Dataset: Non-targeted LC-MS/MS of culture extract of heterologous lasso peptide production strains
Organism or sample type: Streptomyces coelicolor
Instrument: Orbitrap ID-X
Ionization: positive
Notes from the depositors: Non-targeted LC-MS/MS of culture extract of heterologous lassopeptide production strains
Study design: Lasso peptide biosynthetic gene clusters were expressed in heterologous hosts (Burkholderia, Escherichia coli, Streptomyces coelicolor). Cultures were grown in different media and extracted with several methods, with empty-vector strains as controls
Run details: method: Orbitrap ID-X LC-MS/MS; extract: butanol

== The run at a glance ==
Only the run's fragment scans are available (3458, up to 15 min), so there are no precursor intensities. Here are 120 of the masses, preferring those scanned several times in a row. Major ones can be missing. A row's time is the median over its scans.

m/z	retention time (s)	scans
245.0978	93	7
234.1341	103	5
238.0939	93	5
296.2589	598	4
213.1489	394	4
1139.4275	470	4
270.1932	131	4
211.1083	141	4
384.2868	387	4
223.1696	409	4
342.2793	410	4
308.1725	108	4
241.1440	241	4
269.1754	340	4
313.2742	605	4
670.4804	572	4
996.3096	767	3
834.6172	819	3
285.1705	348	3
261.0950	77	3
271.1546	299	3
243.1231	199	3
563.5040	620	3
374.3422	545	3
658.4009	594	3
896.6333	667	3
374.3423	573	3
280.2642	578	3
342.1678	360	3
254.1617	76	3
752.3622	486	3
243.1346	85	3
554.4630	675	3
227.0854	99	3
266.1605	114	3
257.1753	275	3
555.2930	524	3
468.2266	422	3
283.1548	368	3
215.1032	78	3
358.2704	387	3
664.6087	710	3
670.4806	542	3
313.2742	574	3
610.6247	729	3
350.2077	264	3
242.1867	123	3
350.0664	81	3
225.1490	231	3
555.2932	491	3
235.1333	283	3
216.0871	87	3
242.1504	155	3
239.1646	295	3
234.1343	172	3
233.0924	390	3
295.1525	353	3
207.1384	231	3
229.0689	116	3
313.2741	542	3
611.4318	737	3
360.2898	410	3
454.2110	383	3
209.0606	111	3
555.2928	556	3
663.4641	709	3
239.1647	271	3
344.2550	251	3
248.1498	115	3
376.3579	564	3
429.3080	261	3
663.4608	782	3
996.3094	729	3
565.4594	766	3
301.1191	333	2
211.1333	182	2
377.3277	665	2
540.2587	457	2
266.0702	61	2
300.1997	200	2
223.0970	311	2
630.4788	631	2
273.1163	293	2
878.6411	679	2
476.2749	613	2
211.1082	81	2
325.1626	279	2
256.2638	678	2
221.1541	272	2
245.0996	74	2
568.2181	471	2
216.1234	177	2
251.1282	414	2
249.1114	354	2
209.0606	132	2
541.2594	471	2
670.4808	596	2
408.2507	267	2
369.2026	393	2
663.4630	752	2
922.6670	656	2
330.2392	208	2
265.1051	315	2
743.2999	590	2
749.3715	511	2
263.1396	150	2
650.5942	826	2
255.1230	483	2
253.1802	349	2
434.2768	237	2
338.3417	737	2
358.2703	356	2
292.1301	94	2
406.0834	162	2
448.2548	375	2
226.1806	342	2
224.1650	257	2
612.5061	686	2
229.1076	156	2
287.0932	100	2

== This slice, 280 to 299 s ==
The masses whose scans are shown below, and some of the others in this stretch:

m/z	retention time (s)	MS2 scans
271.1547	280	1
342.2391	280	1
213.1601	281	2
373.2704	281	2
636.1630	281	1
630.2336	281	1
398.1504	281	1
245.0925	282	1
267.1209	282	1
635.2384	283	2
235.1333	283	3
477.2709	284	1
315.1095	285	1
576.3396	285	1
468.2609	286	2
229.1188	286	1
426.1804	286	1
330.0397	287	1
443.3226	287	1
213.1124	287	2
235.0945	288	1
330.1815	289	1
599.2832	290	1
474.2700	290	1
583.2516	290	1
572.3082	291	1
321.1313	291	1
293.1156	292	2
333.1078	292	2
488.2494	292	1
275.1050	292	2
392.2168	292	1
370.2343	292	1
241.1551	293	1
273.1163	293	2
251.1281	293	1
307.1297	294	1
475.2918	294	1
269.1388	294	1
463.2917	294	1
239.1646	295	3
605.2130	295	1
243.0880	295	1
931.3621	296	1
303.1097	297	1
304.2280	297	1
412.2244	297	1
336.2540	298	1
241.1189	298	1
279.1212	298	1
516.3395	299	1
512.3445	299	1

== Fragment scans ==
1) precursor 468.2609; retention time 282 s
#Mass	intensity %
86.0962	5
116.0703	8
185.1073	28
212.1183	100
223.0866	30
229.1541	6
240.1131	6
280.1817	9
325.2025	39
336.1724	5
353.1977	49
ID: Tentative composition C25H34N5O4+. Another ion of the same compound would help confirm this. Estimated probability 0.53.
Peak assignments: 86.0962 = C5H12N+; 116.0703 = C5H10NO2+; 185.1073 = C12H13N2+; 212.1183 = C13H14N3+; 223.0866 = C14H11N2O+; 229.1541 = C11H21N2O3+; 240.1131 = C14H14N3O+; 280.1817 = C18H22N3+ loss of C7H12N2O4; 325.2025 = C19H25N4O+ loss of C6H9NO3; 353.1977 = C20H25N4O2+ loss of C5H9NO2

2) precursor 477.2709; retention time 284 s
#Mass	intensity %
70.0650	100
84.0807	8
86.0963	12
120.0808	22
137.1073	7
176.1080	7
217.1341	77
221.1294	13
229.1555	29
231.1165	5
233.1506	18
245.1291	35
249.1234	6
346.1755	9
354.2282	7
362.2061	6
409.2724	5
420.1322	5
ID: Ion C24H37N4O6+, likely [M+H]+ of C24H36N4O6; structure open. Estimated probability 0.72.
Chance of each structure for C24H36N4O6 [M+H]+: CC(C)CC(N)C(=O)N1CCCC1C(=O)NC(Cc1ccccc1)C(=O)NC(C(=O)O)C(C)O (in silico): 0.04; CC(C)CC(NC(=O)C(NC(=O)C(Cc1ccccc1)NC(=O)C1CCCN1)C(C)O)C(=O)O (in silico): 0.03; CCC(C)C(NC(=O)C(NC(=O)C(Cc1ccccc1)NC(=O)C1CCCN1)C(C)O)C(=O)O (in silico): 0.03; CCC(C)C(N)C(=O)N1CCCC1C(=O)NC(Cc1ccccc1)C(=O)NC(C(=O)O)C(C)O (in silico): 0.03; other: 0.87
Peak assignments: 70.0650 = C4H8N+; 84.0807 = C5H10N+; 86.0963 = C5H12N+; 120.0808 = C8H10N+; 137.1073 = C8H13N2+; 217.1341 = C13H17N2O+; 229.1555 = C11H21N2O3+; 231.1165 = C18H15+; 245.1291 = C14H17N2O2+; 249.1234 = C13H17N2O3+; 346.1755 = C18H24N3O4+ loss of C6H13NO2; 354.2282 = C19H32NO5+ loss of C5H5N3O; 362.2061 = C19H28N3O4+ loss of C5H9NO2

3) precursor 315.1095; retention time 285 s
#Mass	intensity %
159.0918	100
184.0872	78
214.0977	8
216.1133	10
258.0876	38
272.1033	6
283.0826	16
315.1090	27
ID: Ion C15H15N4O4+, likely [M+H]+ of C15H14N4O4; structure open. Estimated probability 0.95. Likely class: Pteridines and derivatives.
Peak assignments: 159.0918 = C10H11N2+ loss of C5H4N2O4; 184.0872 = C11H10N3+ loss of C4H5NO4; 214.0977 = C12H12N3O+ loss of C3H3NO3; 216.1133 = C12H14N3O+ loss of C3HNO3; 258.0876 = C13H12N3O3+ loss of C2H3NO; 272.1033 = C14H14N3O3+ loss of HNCO; 283.0826 = C14H11N4O3+ loss of CH4O; 315.1090 = C15H15N4O4+ (precursor)

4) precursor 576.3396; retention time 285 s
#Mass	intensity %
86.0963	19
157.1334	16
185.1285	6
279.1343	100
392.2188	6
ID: Ion C29H46N5O7+, likely [M+H]+ of C29H45N5O7; structure open. Estimated probability 0.98. Likely class: Polypeptides.
Peak assignments: 86.0963 = C5H12N+; 157.1334 = C8H17N2O+; 185.1285 = C9H17N2O2+; 279.1343 = C14H19N2O4+; 392.2188 = C20H30N3O5+ loss of C9H16N2O2

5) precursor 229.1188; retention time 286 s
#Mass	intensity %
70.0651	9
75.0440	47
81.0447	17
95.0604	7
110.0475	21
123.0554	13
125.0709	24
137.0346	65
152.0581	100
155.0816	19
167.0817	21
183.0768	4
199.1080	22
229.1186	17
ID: Tentative composition C10H17N2O4+. Possibly formed in the source. Estimated probability 0.60.
Peak assignments: 70.0651 = C4H8N+ loss of C6H9NO4; 75.0440 = C3H7O2+ loss of C7H10N2O2; 81.0447 = C4H5N2+ loss of C6H12O4; 95.0604 = C5H7N2+ loss of C5H10O4; 110.0475 = C5H6N2O+•; 123.0554 = C6H7N2O+ loss of C4H10O3; 125.0709 = C6H9N2O+ loss of C4H8O3; 152.0581 = C7H8N2O2+•; 155.0816 = C7H11N2O2+ loss of C3H6O2; 167.0817 = C8H11N2O2+ loss of C2H6O2; 183.0768 = C8H11N2O3+ loss of C2H6O; 199.1080 = C9H15N2O3+ loss of CH2O; 229.1186 = C10H17N2O4+ (precursor)

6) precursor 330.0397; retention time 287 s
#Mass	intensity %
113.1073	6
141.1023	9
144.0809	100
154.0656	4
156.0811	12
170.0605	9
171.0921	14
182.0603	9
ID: Low-mass fragments fit 113.1073 C6H13N2+.

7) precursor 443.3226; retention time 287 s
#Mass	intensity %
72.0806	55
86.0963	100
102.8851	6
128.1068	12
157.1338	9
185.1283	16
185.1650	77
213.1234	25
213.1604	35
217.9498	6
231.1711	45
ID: Ion C22H43N4O5+, likely [M+H]+ of C22H42N4O5; structure open. Estimated probability 0.97. Likely class: Polypeptides.
Chance of each structure for C22H42N4O5 [M+H]+: CC(C)CC(NC(=O)C(NC(=O)C(CC(C)C)NC(=O)C(N)C(C)C)C(C)C)C(=O)O: 0.11; other: 0.89
Peak assignments: 72.0806 = C4H10N+; 86.0963 = C5H12N+; 128.1068 = C7H14NO+; 157.1338 = C8H17N2O+; 185.1283 = C9H17N2O2+; 185.1650 = C10H21N2O+; 213.1234 = C10H17N2O3+; 213.1604 = C11H21N2O2+; 231.1711 = C11H23N2O3+

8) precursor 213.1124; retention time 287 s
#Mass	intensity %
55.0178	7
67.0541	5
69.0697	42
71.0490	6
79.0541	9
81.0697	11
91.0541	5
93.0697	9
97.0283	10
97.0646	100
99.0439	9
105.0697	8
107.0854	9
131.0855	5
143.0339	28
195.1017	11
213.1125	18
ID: Composition C11H17O4+; not identified further. Estimated probability 1.00.
Peak assignments: 55.0178 = C3H3O+ loss of C8H14O3; 67.0541 = C5H7+ loss of C6H10O4; 69.0697 = C5H9+ loss of C6H8O4; 71.0490 = C4H7O+ loss of C7H10O3; 79.0541 = C6H7+ loss of C5H10O4; 81.0697 = C6H9+ loss of C5H8O4; 91.0541 = C7H7+ loss of C4H10O4; 93.0697 = C7H9+ loss of C4H8O4; 97.0283 = C5H5O2+ loss of C6H12O2; 97.0646 = C6H9O+ loss of C5H8O3; 99.0439 = C5H7O2+ loss of C6H10O2; 105.0697 = C8H9+ loss of C3H8O4; 107.0854 = C8H11+ loss of C3H6O4; 131.0855 = C10H11+; 143.0339 = C6H7O4+ loss of C5H10; 195.1017 = C11H15O3+ loss of H2O; 213.1125 = C11H17O4+ (precursor)

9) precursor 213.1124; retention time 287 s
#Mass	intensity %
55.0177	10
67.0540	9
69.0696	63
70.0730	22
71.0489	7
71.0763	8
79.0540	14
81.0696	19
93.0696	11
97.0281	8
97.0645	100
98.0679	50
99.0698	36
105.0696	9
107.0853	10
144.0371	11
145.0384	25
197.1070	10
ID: Ion C11H17O4+, likely [M+H]+ of C11H16O4; structure open. Estimated probability 0.95.
Peak assignments: 55.0177 = C3H3O+ loss of C8H14O3; 67.0540 = C5H7+ loss of C6H10O4; 69.0696 = C5H9+ loss of C6H8O4; 71.0489 = C4H7O+ loss of C7H10O3; 79.0540 = C6H7+ loss of C5H10O4; 81.0696 = C6H9+ loss of C5H8O4; 93.0696 = C7H9+ loss of C4H8O4; 97.0281 = C5H5O2+ loss of C6H12O2; 97.0645 = C6H9O+ loss of C5H8O3; 105.0696 = C8H9+ loss of C3H8O4; 107.0853 = C8H11+ loss of C3H6O4

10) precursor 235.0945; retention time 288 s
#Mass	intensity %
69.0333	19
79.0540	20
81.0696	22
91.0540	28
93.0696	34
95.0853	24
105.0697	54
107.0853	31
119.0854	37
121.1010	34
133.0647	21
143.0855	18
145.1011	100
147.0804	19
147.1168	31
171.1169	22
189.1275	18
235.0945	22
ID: Ion C11H16NaO4+, likely [M+Na]+ of C11H16O4; structure open. Estimated probability 0.84.
Peak assignments: 69.0333 = C4H5O+ loss of C7H11NaO3; 79.0540 = C6H7+ loss of C5H9NaO4; 81.0696 = C6H9+ loss of C5H7NaO4; 91.0540 = C7H7+ loss of C4H9NaO4; 93.0696 = C7H9+ loss of C4H7NaO4; 95.0853 = C7H11+ loss of C4H5NaO4; 105.0697 = C8H9+ loss of C3H7NaO4; 107.0853 = C8H11+ loss of C3H5NaO4; 119.0854 = C9H11+ loss of C2H5NaO4; 121.1010 = C9H13+ loss of C2H3NaO4; 133.0647 = C9H9O+; 143.0855 = C11H11+; 147.0804 = C10H11O+; 235.0945 = C11H16NaO4+ (precursor)

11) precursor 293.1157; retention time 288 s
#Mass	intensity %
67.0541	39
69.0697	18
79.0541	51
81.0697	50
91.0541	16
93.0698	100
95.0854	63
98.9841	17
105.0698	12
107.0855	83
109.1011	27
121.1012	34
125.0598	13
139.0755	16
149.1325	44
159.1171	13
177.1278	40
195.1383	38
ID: Losses from the precursor: H3PO4 to 195.1383. Formula candidates: C12H22O6P+ 0.54. Top candidate: [M+H]+ of C12H21O6P. Assuming C12H22O6P+: fragments: 195.1383 C12H19O2+, 159.1171 C12H15+, 149.1325 C11H17+, 139.0755 C8H11O2+, 125.0598 C7H9O2+, 121.1012 C9H13+, 109.1011 C8H13+, 107.0855 C8H11+, 105.0698 C8H9+, 98.9841 H4O4P+, 95.0854 C7H11+, 93.0698 C7H9+, 91.0541 C7H7+, 81.0697 C6H9+, 79.0541 C6H7+, 69.0697 C5H9+, 67.0541 C5H7+.

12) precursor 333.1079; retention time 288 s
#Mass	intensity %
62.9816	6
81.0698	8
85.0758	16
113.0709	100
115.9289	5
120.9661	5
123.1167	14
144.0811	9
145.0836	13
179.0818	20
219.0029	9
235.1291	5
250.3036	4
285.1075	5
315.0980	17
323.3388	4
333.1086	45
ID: Tentative composition C12H23NaO7P+. Another ion of the same compound would help confirm this. Much of the strong signal is not assigned to this ion.

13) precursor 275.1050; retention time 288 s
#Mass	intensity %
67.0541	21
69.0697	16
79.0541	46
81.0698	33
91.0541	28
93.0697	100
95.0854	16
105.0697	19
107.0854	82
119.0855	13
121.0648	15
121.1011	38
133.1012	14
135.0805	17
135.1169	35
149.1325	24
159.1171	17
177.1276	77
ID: Losses from the precursor: H3PO4 to 177.1276. Low-mass fragments fit 149.1325 C11H17+, 135.1169 C10H15+, 135.0805 C9H11O+, 133.1012 C10H13+, 121.1011 C9H13+, 121.0648 C8H9O+, 119.0855 C9H11+, 107.0854 C8H11+, 105.0697 C8H9+, 95.0854 C7H11+, 93.0697 C7H9+, 91.0541 C7H7+, 81.0698 C6H9+, 79.0541 C6H7+, 69.0697 C5H9+, 67.0541 C5H7+. Formula candidates: C12H20O5P+ 0.37.

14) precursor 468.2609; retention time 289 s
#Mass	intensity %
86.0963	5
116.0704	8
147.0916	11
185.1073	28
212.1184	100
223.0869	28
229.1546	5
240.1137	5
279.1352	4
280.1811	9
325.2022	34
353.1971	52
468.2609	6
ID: Tentative composition C25H34N5O4+. Another ion of the same compound would help confirm this. Estimated probability 0.56.
Peak assignments: 86.0963 = C5H12N+; 116.0704 = C5H10NO2+; 147.0916 = C9H11N2+; 185.1073 = C12H13N2+; 212.1184 = C13H14N3+; 223.0869 = C14H11N2O+; 229.1546 = C11H21N2O3+; 240.1137 = C14H14N3O+; 280.1811 = C18H22N3+ loss of C7H12N2O4; 325.2022 = C19H25N4O+ loss of C6H9NO3; 353.1971 = C20H25N4O2+ loss of C5H9NO2; 468.2609 = C25H34N5O4+ (precursor)

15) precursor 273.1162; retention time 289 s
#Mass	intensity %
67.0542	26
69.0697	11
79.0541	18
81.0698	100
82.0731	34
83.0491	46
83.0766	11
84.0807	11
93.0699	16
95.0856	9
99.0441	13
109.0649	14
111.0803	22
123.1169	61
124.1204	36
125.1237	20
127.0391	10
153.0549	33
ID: Low-mass fragments fit 153.0549 C8H9O3+, 127.0391 C6H7O3+, 123.1169 C9H15+, 111.0803 C7H11O+, 109.0649 C7H9O+, 99.0441 C5H7O2+, 95.0856 C7H11+, 93.0699 C7H9+, 83.0491 C5H7O+, 81.0698 C6H9+, 79.0541 C6H7+, 69.0697 C5H9+, 67.0542 C5H7+.

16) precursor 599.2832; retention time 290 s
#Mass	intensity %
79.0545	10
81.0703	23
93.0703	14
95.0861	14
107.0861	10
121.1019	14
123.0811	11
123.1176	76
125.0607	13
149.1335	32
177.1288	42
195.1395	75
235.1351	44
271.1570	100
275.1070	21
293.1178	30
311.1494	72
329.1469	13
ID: Low-mass fragments fit 107.0861 C8H11+, 95.0861 C7H11+, 93.0703 C7H9+, 81.0703 C6H9+, 79.0545 C6H7+.

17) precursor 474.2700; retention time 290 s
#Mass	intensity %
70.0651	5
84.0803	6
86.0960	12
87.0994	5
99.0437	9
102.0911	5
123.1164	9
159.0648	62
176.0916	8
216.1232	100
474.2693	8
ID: Formula candidates: C23H40NO9+ 0.73. Assuming C23H40NO9+: assigned product ions: 216.1232 C10H18NO4+, 176.0916 C7H14NO4+, 159.0648 C7H11O4+, 123.1164 C9H15+, 99.0437 C5H7O2+.

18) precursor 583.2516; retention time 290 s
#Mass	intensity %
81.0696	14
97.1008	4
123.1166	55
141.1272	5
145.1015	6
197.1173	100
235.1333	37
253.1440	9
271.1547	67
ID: Low-mass fragments fit 145.1015 C11H13+, 123.1166 C9H15+, 81.0696 C6H9+.

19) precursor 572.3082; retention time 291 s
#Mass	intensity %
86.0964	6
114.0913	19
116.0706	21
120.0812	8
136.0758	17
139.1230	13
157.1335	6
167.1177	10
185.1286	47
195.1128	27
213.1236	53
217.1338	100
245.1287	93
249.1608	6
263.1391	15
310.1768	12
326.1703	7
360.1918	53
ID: Ion C29H42N5O7+, likely [M+H]+ of C29H41N5O7; structure open. Estimated probability 0.99. Likely class: Polypeptides.
Peak assignments: 86.0964 = C5H12N+; 114.0913 = C6H12NO+; 116.0706 = C5H10NO2+; 120.0812 = C8H10N+; 136.0758 = C8H10NO+; 139.1230 = C8H15N2+; 157.1335 = C8H17N2O+; 167.1177 = C9H15N2O+; 185.1286 = C9H17N2O2+; 195.1128 = C10H15N2O2+; 213.1236 = C10H17N2O3+; 217.1338 = C13H17N2O+; 245.1287 = C14H17N2O2+; 263.1391 = C14H19N2O3+; 310.1768 = C15H24N3O4+; 326.1703 = C15H24N3O5+; 360.1918 = C19H26N3O4+

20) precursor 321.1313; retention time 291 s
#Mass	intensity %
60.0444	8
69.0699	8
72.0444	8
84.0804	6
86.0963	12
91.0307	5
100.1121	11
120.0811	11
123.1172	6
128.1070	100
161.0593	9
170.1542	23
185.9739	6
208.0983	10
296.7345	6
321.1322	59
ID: Low-mass fragments fit 170.1542 C10H20NO+, 128.1070 C7H14NO+, 123.1172 C9H15+, 120.0811 C8H10N+, 100.1121 C6H14N+, 86.0963 C5H12N+, 84.0804 C5H10N+, 72.0444 C3H6NO+, 69.0699 C5H9+, 60.0444 C2H6NO+.

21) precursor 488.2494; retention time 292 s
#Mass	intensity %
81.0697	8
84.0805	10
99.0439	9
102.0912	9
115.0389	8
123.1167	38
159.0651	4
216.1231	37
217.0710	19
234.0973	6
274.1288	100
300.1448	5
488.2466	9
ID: Tentative composition C23H38NO10+. Estimated probability 0.69.
Peak assignments: 81.0697 = C6H9+; 84.0805 = C5H10N+; 99.0439 = C5H7O2+; 102.0912 = C5H12NO+; 115.0389 = C5H7O3+; 123.1167 = C9H15+; 159.0651 = C7H11O4+; 216.1231 = C10H18NO4+; 217.0710 = C9H13O6+; 234.0973 = C9H16NO6+; 274.1288 = C12H20NO6+; 300.1448 = C14H22NO6+ loss of C9H16O4; 488.2466 = C23H38NO10+ (precursor)

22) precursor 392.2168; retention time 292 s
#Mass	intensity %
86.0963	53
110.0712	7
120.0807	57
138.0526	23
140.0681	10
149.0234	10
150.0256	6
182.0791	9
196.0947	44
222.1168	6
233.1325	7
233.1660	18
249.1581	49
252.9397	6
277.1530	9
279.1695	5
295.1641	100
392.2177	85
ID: Ion C18H31N3NaO5+, likely [M+Na]+ of C18H31N3O5; structure open. Estimated probability 0.97. Likely class: Carboxylic acids and derivatives.
Peak assignments: 86.0963 = C5H12N+; 110.0712 = C5H8N3+; 120.0807 = C8H10N+; 138.0526 = C5H9NNaO2+; 140.0681 = C5H11NNaO2+; 149.0234 = C8H5O3+; 182.0791 = C7H13NNaO3+; 196.0947 = C8H15NNaO3+ loss of C10H16N2O2; 249.1581 = C12H22N2NaO2+ loss of C6H9NO3; 277.1530 = C13H22N2NaO3+ loss of C5H9NO2; 279.1695 = C15H23N2O3+ loss of C3H8NNaO2; 295.1641 = C15H23N2O4+ loss of C3H8NNaO; 392.2177 = C18H31N3NaO5+ (precursor)

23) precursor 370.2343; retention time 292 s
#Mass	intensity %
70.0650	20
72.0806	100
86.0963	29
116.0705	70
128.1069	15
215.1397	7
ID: Elutes with scan 22, and the two masses fit one molecule, C18H31N3O5, as [M+Na]+ there and [M+H]+ here. That would make the ion C18H32N3O5+.
Peak assignments: 70.0650 = C4H8N+; 72.0806 = C4H10N+; 86.0963 = C5H12N+; 116.0705 = C5H10NO2+; 128.1069 = C7H14NO+; 215.1397 = C10H19N2O3+ loss of C8H13NO2

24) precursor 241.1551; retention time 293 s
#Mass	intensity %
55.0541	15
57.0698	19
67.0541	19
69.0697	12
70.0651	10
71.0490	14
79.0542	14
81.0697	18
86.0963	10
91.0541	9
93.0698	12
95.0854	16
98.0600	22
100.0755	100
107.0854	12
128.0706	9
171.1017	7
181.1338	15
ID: Ion C12H21N2O3+, likely [M+H]+ of C12H20N2O3; structure open. Estimated probability 0.96. Likely class: Carboxylic acids and derivatives.
Chance of each structure for C12H20N2O3 [M+H]+: Gallaecimonamide B, COC12CCCN1C(=O)C(CC(C)C)NC2=O: 0.42; Methylcordysinin A, COC1CCC2C(=O)NC(CC(C)C)C(=O)N12: 0.08; COC1CC2C(=O)NC(CC(C)C)C(=O)N2C1 (in silico): 0.05; other: 0.45
Peak assignments: 55.0541 = C4H7+ loss of C8H14N2O3; 57.0698 = C4H9+ loss of C8H12N2O3; 67.0541 = C5H7+ loss of C7H14N2O3; 69.0697 = C5H9+ loss of C7H12N2O3; 70.0651 = C4H8N+ loss of C8H13NO3; 71.0490 = C4H7O+ loss of C8H14N2O2; 79.0542 = C6H7+ loss of C6H14N2O3; 81.0697 = C6H9+ loss of C6H12N2O3; 86.0963 = C5H12N+ loss of C7H9NO3; 91.0541 = C7H7+ loss of C5H14N2O3; 93.0698 = C7H9+ loss of C5H12N2O3; 95.0854 = C7H11+ loss of C5H10N2O3; 98.0600 = C5H8NO+ loss of C7H13NO2; 100.0755 = C5H10NO+ loss of C7H11NO2; 107.0854 = C8H11+ loss of C4H10N2O3; 128.0706 = C6H10NO2+ loss of C6H11NO; 171.1017 = C9H15O3+ loss of C3H6N2; 181.1338 = C10H17N2O+ loss of C2H4O2

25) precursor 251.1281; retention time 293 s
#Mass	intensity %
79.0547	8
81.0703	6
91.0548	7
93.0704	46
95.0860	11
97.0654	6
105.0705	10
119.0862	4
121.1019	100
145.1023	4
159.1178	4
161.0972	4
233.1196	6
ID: Ion C14H19O4+, likely [M+H]+ of C14H18O4; structure open. Estimated probability 0.88.
Chance of each structure for C14H18O4 [M+H]+: CC1=CCCC2(C)OC2C2OC(=O)C(=O)C2CC1: 0.06; 6-hydroxy-5-methylspiro[1,3-dioxine-2,2'-adamantane]-4-one, CC1=C(O)OC2(OC1=O)C1CC3CC(C1)CC2C3: 0.04; other: 0.90
Peak assignments: 79.0547 = C6H7+ loss of C8H12O4; 81.0703 = C6H9+ loss of C8H10O4; 91.0548 = C7H7+ loss of C7H12O4; 93.0704 = C7H9+ loss of C7H10O4; 95.0860 = C7H11+ loss of C7H8O4; 97.0654 = C6H9O+ loss of C8H10O3; 105.0705 = C8H9+ loss of C6H10O4; 119.0862 = C9H11+ loss of C5H8O4; 121.1019 = C9H13+ loss of C5H6O4

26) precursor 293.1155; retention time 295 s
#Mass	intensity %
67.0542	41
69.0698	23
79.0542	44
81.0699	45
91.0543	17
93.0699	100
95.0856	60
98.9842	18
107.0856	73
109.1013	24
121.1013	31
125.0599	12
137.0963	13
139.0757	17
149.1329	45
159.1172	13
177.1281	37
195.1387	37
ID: Tentative composition C14H22KO4+. Another ion of the same compound would help confirm this. Estimated probability 0.66.
Peak assignments: 67.0542 = C5H7+; 69.0698 = C5H9+; 79.0542 = C6H7+; 81.0699 = C6H9+; 91.0543 = C7H7+; 93.0699 = C7H9+; 95.0856 = C7H11+ loss of C7H11KO4; 98.9842 = C2H4KO2+ loss of C12H18O2; 107.0856 = C8H11+ loss of C6H11KO4; 109.1013 = C8H13+ loss of C6H9KO4; 121.1013 = C9H13+ loss of C5H9KO4; 125.0599 = C7H9O2+ loss of C7H13KO2; 137.0963 = C9H13O+ loss of C5H9KO3; 139.0757 = C8H11O2+ loss of C6H11KO2; 149.1329 = C11H17+ loss of C3H5KO4; 159.1172 = C12H15+; 177.1281 = C12H17O+ loss of C2H5KO3; 195.1387 = C12H19O2+ loss of C2H3KO2

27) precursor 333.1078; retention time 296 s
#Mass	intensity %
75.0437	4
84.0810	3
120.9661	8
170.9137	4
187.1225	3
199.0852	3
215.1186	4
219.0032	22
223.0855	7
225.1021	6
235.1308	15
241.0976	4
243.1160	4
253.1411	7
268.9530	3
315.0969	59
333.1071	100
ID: Tentative composition C12H23NaO7P+. Estimated probability 0.68.
Peak assignments: 75.0437 = C3H7O2+; 219.0032 = C5H9NaO6P+ loss of C7H14O; 235.1308 = C12H20NaO3+ loss of H3PO4; 253.1411 = C12H22NaO4+ loss of HPO3; 315.0969 = C12H21NaO6P+ loss of H2O; 333.1071 = C12H23NaO7P+ (precursor)

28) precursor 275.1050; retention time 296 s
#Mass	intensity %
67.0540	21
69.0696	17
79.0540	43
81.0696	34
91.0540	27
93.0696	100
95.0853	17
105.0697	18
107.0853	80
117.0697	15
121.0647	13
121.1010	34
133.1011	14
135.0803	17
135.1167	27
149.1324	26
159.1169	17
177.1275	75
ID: Tentative composition C14H20KO3+. Another ion of the same compound would help confirm this. Estimated probability 0.71.
Peak assignments: 67.0540 = C5H7+; 69.0696 = C5H9+; 79.0540 = C6H7+ loss of C8H13KO3; 81.0696 = C6H9+ loss of C8H11KO3; 91.0540 = C7H7+ loss of C7H13KO3; 93.0696 = C7H9+ loss of C7H11KO3; 95.0853 = C7H11+ loss of C7H9KO3; 105.0697 = C8H9+ loss of C6H11KO3; 107.0853 = C8H11+ loss of C6H9KO3; 117.0697 = C9H9+ loss of C5H11KO3; 121.0647 = C8H9O+ loss of C6H11KO2; 121.1010 = C9H13+ loss of C5H7KO3; 133.1011 = C10H13+ loss of C4H7KO3; 135.0803 = C9H11O+ loss of C5H9KO2; 135.1167 = C10H15+ loss of C4H5KO3; 149.1324 = C11H17+ loss of C3H3KO3; 159.1169 = C12H15+ loss of C2H5KO3; 177.1275 = C12H17O+ loss of C2H3KO2

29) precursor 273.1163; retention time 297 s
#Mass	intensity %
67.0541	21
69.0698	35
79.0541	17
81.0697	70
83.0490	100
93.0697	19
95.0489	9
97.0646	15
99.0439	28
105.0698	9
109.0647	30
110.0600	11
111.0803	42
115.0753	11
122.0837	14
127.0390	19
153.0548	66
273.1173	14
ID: Tentative composition C13H21O4S+. A better scan would help confirm this. Estimated probability 0.80.
Peak assignments: 67.0541 = C5H7+; 69.0698 = C5H9+; 79.0541 = C6H7+ loss of C7H14O4S; 81.0697 = C6H9+ loss of C7H12O4S; 83.0490 = C5H7O+ loss of C8H14O3S; 93.0697 = C7H9+ loss of C6H12O4S; 95.0489 = C6H7O+ loss of C7H14O3S; 97.0646 = C6H9O+ loss of C7H12O3S; 99.0439 = C5H7O2+ loss of C8H14O2S; 105.0698 = C8H9+ loss of C5H12O4S; 109.0647 = C7H9O+ loss of C6H12O3S; 111.0803 = C7H11O+ loss of C6H10O3S; 115.0753 = C6H11O2+ loss of C7H10O2S; 127.0390 = C6H7O3+ loss of C7H14OS; 153.0548 = C8H9O3+ loss of C5H12OS; 273.1173 = C13H21O4S+ (precursor)

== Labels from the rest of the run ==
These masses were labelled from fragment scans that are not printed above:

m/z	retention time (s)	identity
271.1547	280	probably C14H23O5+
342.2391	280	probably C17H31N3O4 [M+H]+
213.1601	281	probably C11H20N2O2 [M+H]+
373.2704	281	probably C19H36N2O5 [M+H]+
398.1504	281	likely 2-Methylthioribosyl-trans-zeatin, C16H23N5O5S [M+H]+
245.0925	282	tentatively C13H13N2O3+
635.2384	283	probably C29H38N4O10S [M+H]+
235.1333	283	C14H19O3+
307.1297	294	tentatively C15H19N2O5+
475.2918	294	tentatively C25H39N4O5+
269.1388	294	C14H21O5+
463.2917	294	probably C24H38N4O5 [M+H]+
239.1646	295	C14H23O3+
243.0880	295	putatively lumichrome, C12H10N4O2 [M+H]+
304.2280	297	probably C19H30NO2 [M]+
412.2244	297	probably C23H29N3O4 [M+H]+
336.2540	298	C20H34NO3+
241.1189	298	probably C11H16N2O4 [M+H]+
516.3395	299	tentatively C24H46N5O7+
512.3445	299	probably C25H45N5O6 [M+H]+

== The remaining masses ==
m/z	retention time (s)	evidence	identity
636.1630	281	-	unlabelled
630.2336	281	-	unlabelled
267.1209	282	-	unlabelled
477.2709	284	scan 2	probably C24H36N4O6 [M+H]+
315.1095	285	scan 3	probably C15H14N4O4 [M+H]+
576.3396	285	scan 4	probably C29H45N5O7 [M+H]+
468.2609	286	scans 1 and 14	tentatively C25H34N5O4+
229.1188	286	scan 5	tentatively C10H17N2O4+
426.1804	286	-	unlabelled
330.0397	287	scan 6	unlabelled
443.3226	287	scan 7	probably C22H42N4O5 [M+H]+
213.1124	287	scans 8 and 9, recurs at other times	probably C11H16O4 [M+H]+ (perhaps background, or a peak's tail)
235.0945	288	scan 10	probably C11H16O4 [M+Na]+
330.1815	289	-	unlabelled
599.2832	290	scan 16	unlabelled
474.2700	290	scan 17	unlabelled
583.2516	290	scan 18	unlabelled
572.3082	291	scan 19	probably C29H41N5O7 [M+H]+
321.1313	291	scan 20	unlabelled
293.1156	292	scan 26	tentatively C14H22KO4+
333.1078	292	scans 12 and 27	tentatively C12H23NaO7P+ (the spectrum may be mixed)
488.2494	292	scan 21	tentatively C23H38NO10+
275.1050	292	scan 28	tentatively C14H20KO3+
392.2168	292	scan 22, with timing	probably [M+Na]+ of the molecule that gives 370.2343 (C18H31N3O5)
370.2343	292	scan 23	probably C18H31N3O5 [M+H]+
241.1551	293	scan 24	probably C12H20N2O3 [M+H]+
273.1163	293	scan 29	tentatively C13H21O4S+
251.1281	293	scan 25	probably C14H18O4 [M+H]+
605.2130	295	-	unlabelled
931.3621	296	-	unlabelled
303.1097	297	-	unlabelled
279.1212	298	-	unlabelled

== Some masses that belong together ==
- At 292 s, 2 masses probably come from one molecule, C18H31N3O5: 370.2343 [M+H]+ and 392.2168 [M+Na]+.